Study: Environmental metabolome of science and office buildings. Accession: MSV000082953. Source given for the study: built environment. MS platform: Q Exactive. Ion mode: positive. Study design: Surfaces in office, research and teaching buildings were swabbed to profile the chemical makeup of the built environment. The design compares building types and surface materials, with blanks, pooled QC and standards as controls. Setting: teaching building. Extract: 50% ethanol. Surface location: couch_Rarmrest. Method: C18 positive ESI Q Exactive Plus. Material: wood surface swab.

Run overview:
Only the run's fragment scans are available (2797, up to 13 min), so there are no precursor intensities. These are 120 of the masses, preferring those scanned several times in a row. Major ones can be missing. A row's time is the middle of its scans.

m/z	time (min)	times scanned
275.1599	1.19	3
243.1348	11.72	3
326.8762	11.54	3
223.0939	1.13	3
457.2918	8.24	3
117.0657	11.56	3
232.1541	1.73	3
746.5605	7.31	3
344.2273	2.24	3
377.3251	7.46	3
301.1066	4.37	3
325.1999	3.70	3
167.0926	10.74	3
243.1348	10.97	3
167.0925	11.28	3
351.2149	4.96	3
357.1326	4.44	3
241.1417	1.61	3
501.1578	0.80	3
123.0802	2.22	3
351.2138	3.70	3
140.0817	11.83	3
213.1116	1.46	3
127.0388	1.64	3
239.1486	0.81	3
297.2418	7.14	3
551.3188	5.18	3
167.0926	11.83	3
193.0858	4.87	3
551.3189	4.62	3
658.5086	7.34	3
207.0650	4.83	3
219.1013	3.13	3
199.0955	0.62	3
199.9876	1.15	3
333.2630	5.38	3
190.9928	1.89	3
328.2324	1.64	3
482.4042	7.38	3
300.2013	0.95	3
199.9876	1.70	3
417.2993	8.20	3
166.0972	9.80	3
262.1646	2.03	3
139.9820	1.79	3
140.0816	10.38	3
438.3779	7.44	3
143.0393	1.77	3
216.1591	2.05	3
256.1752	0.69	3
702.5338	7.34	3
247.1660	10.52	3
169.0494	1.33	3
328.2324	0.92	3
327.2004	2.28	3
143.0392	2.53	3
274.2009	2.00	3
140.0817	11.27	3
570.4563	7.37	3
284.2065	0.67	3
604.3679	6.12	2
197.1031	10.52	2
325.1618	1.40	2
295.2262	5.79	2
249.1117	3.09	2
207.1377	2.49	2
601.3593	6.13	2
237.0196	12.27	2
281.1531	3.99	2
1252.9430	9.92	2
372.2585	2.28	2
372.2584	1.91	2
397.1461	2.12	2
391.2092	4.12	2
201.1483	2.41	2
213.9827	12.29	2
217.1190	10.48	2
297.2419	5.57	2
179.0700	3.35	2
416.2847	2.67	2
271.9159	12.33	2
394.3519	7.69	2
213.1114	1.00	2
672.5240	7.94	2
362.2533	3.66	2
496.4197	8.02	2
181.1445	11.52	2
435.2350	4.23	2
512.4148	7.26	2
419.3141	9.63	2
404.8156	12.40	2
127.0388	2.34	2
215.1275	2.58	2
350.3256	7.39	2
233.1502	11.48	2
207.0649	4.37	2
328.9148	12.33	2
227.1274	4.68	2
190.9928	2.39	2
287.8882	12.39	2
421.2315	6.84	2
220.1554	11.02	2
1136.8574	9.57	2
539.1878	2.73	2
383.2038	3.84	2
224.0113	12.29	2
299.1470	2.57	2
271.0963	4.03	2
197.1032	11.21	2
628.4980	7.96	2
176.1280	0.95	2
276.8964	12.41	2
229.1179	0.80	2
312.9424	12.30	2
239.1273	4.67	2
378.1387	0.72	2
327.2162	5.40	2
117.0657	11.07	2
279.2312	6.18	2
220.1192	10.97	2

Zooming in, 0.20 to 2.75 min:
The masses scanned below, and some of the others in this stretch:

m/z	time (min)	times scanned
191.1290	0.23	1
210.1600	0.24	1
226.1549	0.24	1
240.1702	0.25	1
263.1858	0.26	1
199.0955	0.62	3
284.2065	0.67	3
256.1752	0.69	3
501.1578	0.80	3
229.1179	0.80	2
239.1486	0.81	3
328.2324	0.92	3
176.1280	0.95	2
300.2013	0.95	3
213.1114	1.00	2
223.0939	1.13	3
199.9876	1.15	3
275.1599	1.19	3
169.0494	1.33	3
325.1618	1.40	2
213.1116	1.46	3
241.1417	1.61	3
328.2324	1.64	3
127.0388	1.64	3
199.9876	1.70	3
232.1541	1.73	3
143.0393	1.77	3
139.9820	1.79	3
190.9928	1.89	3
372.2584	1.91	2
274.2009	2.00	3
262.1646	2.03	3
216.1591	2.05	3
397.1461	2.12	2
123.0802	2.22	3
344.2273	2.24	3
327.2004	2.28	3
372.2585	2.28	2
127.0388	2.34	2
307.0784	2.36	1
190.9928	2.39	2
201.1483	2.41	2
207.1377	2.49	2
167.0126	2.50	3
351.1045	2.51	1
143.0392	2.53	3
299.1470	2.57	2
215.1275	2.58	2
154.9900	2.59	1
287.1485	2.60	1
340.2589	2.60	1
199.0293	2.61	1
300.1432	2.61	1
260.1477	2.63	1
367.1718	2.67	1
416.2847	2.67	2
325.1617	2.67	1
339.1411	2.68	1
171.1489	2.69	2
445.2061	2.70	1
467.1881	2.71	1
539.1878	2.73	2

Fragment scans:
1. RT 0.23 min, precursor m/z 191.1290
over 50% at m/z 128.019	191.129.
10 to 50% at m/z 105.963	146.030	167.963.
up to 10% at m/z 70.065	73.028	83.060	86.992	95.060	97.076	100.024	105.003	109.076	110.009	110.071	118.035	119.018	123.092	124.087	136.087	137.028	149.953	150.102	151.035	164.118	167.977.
Tentative composition C10H15N4+. This spectrum alone may not be enough to confirm it. Much of the strong signal is not assigned to this ion.

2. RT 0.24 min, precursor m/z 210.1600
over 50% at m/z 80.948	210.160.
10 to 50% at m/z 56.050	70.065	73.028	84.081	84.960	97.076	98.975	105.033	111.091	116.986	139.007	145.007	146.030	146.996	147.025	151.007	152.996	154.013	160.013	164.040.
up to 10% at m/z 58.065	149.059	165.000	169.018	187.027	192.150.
Precursor loses H2O to 192.150. Small ions: 111.091 C6H11N2+, 97.076 C5H9N2+, 84.081 C5H10N+, 70.065 C4H8N+, 58.065 C3H8N+, 56.050 C3H6N+. Commonly read as 84.081 (lysine or pipecolate immonium), 70.065 (proline immonium), though other structures fit.

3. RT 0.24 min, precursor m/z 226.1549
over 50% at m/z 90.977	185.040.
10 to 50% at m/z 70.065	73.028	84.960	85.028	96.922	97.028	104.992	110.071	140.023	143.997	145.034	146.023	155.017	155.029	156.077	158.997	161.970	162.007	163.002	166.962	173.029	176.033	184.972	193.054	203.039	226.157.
Small ions: 156.077 C6H10N3O2+, 110.071 C5H8N3+, 97.028 C5H5O2+, 85.028 C4H5O2+, 73.028 C3H5O2+, 70.065 C4H8N+. Commonly read as 110.071 (histidine immonium), though other structures fit.

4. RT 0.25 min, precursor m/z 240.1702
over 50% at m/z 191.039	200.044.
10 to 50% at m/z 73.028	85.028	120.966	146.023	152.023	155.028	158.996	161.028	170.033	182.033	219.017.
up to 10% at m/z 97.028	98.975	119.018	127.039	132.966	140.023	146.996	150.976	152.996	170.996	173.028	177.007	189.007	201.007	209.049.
Small ions: 97.028 C5H5O2+, 85.028 C4H5O2+, 73.028 C3H5O2+.

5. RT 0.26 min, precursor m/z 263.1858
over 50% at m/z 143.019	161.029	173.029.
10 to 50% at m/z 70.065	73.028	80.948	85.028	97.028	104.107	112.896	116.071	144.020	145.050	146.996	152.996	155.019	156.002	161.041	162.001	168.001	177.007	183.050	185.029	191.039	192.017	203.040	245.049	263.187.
Small ions: 104.107 C5H14NO+, 73.028 C3H5O2+, 70.065 C4H8N+. Commonly read as 70.065 (proline immonium), though other structures fit.

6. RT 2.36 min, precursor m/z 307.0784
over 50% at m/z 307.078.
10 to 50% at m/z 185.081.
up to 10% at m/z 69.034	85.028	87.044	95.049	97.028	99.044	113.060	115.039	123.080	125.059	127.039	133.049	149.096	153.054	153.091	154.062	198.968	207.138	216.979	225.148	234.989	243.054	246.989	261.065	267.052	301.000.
Small ions: 153.054 C8H9O3+, 133.049 C5H9O4+, 127.039 C6H7O3+, 125.059 C7H9O2+, 115.039 C5H7O3+, 99.044 C5H7O2+, 97.028 C5H5O2+, 87.044 C4H7O2+, 85.028 C4H5O2+, 69.034 C4H5O+. Formula candidates: C13H16NaO7+ 0.22.

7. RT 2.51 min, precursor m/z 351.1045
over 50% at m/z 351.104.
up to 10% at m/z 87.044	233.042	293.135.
Tentative composition C15H20NaO8+. (p = 0.83).
Peaks: 87.044 C4H7O2+; 233.042 C10H10NaO5+; 351.104 C15H20NaO8+ precursor

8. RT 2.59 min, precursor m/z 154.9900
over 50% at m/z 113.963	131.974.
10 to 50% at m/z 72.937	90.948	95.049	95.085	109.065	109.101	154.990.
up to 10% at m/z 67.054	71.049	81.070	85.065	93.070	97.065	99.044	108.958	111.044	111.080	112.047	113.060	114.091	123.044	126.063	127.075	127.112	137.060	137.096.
Likely iron adduct ion: FeC4H7N2O+. (p = 0.89)

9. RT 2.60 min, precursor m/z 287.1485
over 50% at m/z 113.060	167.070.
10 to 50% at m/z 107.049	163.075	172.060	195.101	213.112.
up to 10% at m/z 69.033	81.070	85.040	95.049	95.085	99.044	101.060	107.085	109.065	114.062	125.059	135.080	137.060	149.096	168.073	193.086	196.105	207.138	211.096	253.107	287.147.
Tentative composition C14H23O6+. (p = 0.64).
Peaks: 69.033 C4H5O+; 99.044 C5H7O2+; 107.049 C7H7O+; 113.060 C6H9O2+; 135.080 C9H11O+; 167.070 C9H11O3+; 195.101 C11H15O3+; 207.138 C13H19O2+; 211.096 C11H15O4+; 213.112 C11H17O4+; 287.147 C14H23O6+ precursor
Structure candidates for C14H22O6 [M+H]+, most likely first: C=C(C)C(=O)OCCOCCOCCOC(=O)C(=C)C, p=11%; none of these, p=89%

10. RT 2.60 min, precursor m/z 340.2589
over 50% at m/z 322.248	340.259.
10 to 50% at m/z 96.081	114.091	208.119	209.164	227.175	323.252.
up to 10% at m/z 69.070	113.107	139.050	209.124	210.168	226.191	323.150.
[M+H]+ of C18H33N3O3, probably O=C1CCCCCNC(=O)CCCCCNC(=O)CCCCCN1. (p = 0.73). Likely class: Lactams.
Peaks: 96.081 C6H10N+; 113.107 C6H13N2+; 114.091 C6H12NO+; 139.050 C6H7N2O2+; 209.164 C12H21N2O+; 226.191 C12H24N3O+; 227.175 C12H23N2O2+; 322.248 C18H32N3O2+; 340.259 C18H34N3O3+ precursor
Structure candidates for C18H33N3O3 [M+H]+, most likely first: O=C1CCCCCNC(=O)CCCCCNC(=O)CCCCCN1, p=73%; none of these, p=27%

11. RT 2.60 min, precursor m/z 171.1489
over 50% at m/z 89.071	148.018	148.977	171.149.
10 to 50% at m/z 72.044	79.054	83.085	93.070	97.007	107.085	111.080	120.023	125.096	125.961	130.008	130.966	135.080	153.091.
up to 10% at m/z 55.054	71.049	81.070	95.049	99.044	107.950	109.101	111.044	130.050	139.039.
Tentative composition C9H19N2O+. This scan alone may not settle the call.

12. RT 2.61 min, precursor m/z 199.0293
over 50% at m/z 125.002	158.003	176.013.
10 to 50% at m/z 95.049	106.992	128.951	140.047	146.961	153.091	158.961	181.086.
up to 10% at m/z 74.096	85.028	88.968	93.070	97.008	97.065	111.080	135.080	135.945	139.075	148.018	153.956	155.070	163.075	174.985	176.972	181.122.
Unassigned.

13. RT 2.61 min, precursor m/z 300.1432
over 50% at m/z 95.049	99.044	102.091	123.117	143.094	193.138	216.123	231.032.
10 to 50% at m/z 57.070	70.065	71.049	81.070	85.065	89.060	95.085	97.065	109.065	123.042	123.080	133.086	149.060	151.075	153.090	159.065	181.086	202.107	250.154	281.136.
Tentative composition C14H22NO6+. This ion alone may not settle the call. (p = 0.66).
Peaks: 57.070 C4H9+; 70.065 C4H8N+; 71.049 C4H7O+; 81.070 C6H9+; 85.065 C5H9O+; 89.060 C4H9O2+; 95.049 C6H7O+; 95.085 C7H11+; 97.065 C6H9O+; 99.044 C5H7O2+; 102.091 C5H12NO+; 109.065 C7H9O+; 123.080 C8H11O+; 123.117 C9H15+; 133.086 C6H13O3+; 149.060 C9H9O2+; 151.075 C9H11O2+; 153.090 C9H13O2+; 159.065 C7H11O4+; 181.086 C10H13O3+; 202.107 C9H16NO4+; 216.123 C10H18NO4+

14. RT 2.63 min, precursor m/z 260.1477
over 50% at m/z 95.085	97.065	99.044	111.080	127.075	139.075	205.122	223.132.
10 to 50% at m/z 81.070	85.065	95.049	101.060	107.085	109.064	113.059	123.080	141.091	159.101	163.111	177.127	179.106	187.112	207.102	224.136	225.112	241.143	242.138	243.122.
Tentative composition C12H22NO5+. This scan alone may not settle the call. (p = 0.51).
Peaks: 81.070 C6H9+; 85.065 C5H9O+; 95.049 C6H7O+; 95.085 C7H11+; 97.065 C6H9O+; 99.044 C5H7O2+; 101.060 C5H9O2+; 107.085 C8H11+; 109.064 C7H9O+; 111.080 C7H11O+; 113.059 C6H9O2+; 123.080 C8H11O+; 127.075 C7H11O2+; 139.075 C8H11O2+; 141.091 C8H13O2+; 159.101 C8H15O3+; 163.111 C11H15O+; 179.106 C11H15O2+; 207.102 C12H15O3+; 225.112 C12H17O4+; 242.138 C12H20NO4+; 243.122 C12H19O5+

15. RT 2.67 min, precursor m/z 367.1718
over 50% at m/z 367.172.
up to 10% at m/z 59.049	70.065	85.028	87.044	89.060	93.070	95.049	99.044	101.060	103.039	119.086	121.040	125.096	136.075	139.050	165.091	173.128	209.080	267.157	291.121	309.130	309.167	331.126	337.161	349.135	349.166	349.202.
Precursor loses CH2O to 337.161. Small ions: 173.128 C8H17N2O2+, 165.091 C10H13O2+, 139.050 C6H7N2O2+, 136.075 C8H10NO+, 125.096 C8H13O+, 119.086 C9H11+, 103.039 C4H7O3+, 101.060 C5H9O2+, 99.044 C5H7O2+, 95.049 C6H7O+, 93.070 C7H9+, 89.060 C4H9O2+, 87.044 C4H7O2+, 85.028 C4H5O2+, 70.065 C4H8N+, 59.049 C3H7O+. Commonly read as 136.075 (tyrosine immonium), 89.060 (polyethylene glycol unit), 70.065 (proline immonium), though other structures fit.

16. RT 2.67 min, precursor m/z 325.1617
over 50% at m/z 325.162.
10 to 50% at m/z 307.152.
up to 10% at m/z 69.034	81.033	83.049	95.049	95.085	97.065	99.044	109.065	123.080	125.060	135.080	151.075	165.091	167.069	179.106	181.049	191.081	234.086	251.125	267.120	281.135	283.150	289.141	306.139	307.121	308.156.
C15H26NaO6+; most likely C15H26O6 as [M+Na]+. No structure assigned.

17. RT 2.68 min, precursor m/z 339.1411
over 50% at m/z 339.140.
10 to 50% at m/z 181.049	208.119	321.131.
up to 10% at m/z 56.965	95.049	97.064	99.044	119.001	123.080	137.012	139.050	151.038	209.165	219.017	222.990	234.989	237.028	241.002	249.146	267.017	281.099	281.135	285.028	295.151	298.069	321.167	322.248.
Tentative composition C15H24NaO7+.

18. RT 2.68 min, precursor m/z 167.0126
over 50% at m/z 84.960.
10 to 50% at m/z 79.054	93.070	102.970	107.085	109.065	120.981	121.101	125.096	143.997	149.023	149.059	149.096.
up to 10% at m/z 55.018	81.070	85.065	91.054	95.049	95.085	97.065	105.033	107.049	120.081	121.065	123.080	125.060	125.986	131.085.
Reads as inorganic or metal-containing ion. This scan alone may not settle the call. (p = 0.78)

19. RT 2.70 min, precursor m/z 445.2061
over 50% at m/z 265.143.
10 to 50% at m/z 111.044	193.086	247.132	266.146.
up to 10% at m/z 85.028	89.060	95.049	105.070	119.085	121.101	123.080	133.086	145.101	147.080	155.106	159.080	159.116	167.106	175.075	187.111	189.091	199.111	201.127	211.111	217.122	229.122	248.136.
Level 2: C21H32O10 | [M+H]+ | CC(C=CC1(O)C2(C)COC1(C)CC(OC1OC(CO)C(O)C(O)C1O)C2)=CC(=O)O A positional isomer or stereoisomer could give the same spectrum.
Peaks: 85.028 C4H5O2+; 95.049 C6H7O+; 105.070 C8H9+; 111.044 C6H7O2+; 119.085 C9H11+; 123.080 C8H11O+; 145.101 C11H13+; 147.080 C10H11O+; 159.080 C11H11O+; 159.116 C12H15+; 175.075 C11H11O2+; 187.111 C13H15O+; 189.091 C12H13O2+; 193.086 C11H13O3+; 199.111 C14H15O+; 201.127 C14H17O+; 211.111 C15H15O+; 217.122 C14H17O2+; 229.122 C15H17O2+; 247.132 C15H19O3+; 265.143 C15H21O4+

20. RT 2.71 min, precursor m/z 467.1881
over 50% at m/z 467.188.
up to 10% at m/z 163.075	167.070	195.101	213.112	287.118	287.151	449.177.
Comes out with scan 19, and together they fit one molecule, C21H32O10, as [M+H]+ there and [M+Na]+ here. The ion is then C21H32NaO10+.
Peaks: 163.075 C10H11O2+; 167.070 C9H11O3+; 195.101 C11H15O3+; 213.112 C11H17O4+; 449.177 C21H30NaO9+; 467.188 C21H32NaO10+ precursor

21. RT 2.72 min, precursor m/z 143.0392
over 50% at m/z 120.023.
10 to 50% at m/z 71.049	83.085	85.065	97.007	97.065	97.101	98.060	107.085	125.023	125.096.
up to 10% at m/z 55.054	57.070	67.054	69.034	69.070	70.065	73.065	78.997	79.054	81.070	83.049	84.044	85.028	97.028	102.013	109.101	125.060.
Small ions: 98.060 C5H8NO+, 97.065 C6H9O+, 84.044 C4H6NO+, 83.049 C5H7O+, 71.049 C4H7O+, 69.034 C4H5O+, 55.054 C4H7+.

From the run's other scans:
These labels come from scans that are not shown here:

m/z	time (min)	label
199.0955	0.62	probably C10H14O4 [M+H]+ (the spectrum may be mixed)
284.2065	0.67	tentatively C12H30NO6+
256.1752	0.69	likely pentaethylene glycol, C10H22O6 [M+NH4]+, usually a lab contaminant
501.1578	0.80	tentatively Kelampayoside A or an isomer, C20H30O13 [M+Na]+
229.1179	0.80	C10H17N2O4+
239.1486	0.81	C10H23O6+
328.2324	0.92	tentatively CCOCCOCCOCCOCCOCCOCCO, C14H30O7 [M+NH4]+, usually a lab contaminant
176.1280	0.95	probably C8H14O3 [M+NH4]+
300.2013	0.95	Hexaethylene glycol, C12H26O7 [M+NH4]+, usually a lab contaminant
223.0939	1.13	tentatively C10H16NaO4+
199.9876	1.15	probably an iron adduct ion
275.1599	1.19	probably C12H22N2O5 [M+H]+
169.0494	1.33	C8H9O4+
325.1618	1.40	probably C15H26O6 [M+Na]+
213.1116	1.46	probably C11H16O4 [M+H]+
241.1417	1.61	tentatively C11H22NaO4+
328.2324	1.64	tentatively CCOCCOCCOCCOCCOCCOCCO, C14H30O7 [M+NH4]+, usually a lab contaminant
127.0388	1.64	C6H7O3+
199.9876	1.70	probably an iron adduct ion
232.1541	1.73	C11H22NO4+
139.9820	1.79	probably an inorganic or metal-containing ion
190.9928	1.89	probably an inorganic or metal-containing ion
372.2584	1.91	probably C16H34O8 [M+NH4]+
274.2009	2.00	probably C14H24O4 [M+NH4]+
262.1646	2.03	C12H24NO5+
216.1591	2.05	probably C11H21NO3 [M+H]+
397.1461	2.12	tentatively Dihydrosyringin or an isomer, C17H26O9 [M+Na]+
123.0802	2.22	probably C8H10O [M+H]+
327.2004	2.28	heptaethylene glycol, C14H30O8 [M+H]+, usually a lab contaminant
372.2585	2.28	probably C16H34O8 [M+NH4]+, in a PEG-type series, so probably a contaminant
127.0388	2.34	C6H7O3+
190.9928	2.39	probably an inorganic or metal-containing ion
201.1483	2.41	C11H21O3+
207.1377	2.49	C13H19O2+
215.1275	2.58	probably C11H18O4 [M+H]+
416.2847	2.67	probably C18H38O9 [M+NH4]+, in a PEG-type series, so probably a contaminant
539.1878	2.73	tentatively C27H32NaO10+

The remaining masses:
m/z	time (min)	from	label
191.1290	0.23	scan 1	tentatively C10H15N4+ (the spectrum may be mixed)
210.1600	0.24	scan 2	unlabelled
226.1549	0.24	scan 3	unlabelled
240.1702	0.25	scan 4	unlabelled
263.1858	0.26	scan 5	unlabelled
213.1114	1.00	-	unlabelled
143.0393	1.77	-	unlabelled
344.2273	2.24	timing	probably [M+NH4]+ of the molecule that gives 327.2004 (heptaethylene glycol), usually a lab contaminant
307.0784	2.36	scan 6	unlabelled
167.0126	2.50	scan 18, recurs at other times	probably an inorganic or metal-containing ion (perhaps background, or a peak's tail)
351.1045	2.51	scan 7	tentatively C15H20NaO8+
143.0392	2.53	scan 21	unlabelled
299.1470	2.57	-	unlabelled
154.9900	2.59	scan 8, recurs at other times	probably an iron adduct ion (perhaps background, or a peak's tail)
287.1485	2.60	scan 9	tentatively C14H23O6+
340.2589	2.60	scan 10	likely O=C1CCCCCNC(=O)CCCCCNC(=O)CCCCCN1, C18H33N3O3 [M+H]+, usually a lab contaminant
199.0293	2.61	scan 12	unlabelled
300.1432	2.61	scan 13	tentatively C14H22NO6+
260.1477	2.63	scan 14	tentatively C12H22NO5+
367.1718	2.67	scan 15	unlabelled
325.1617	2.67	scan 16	probably C15H26O6 [M+Na]+
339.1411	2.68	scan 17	tentatively C15H24NaO7+
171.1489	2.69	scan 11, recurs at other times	tentatively C9H19N2O+ (perhaps background, or a peak's tail)
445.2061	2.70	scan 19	putatively CC(C=CC1(O)C2(C)COC1(C)CC(OC1OC(CO)C(O)C(O)C1O)C2)=CC(=O)O or an isomer, C21H32O10 [M+H]+
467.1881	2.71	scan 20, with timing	probably [M+Na]+ of the molecule that gives 445.2061 (C21H32O10)

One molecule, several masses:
- At 2.28 min, 2 masses probably come from one molecule, heptaethylene glycol (C14H30O8), usually a lab contaminant: 327.2004 [M+H]+ and 344.2273 [M+NH4]+.
- At 2.70 min, 2 masses probably come from one molecule, putatively CC(C=CC1(O)C2(C)COC1(C)CC(OC1OC(CO)C(O)C(O)C1O)C2)=CC(=O)O or an isomer (C21H32O10): 445.2061 [M+H]+ and 467.1881 [M+Na]+.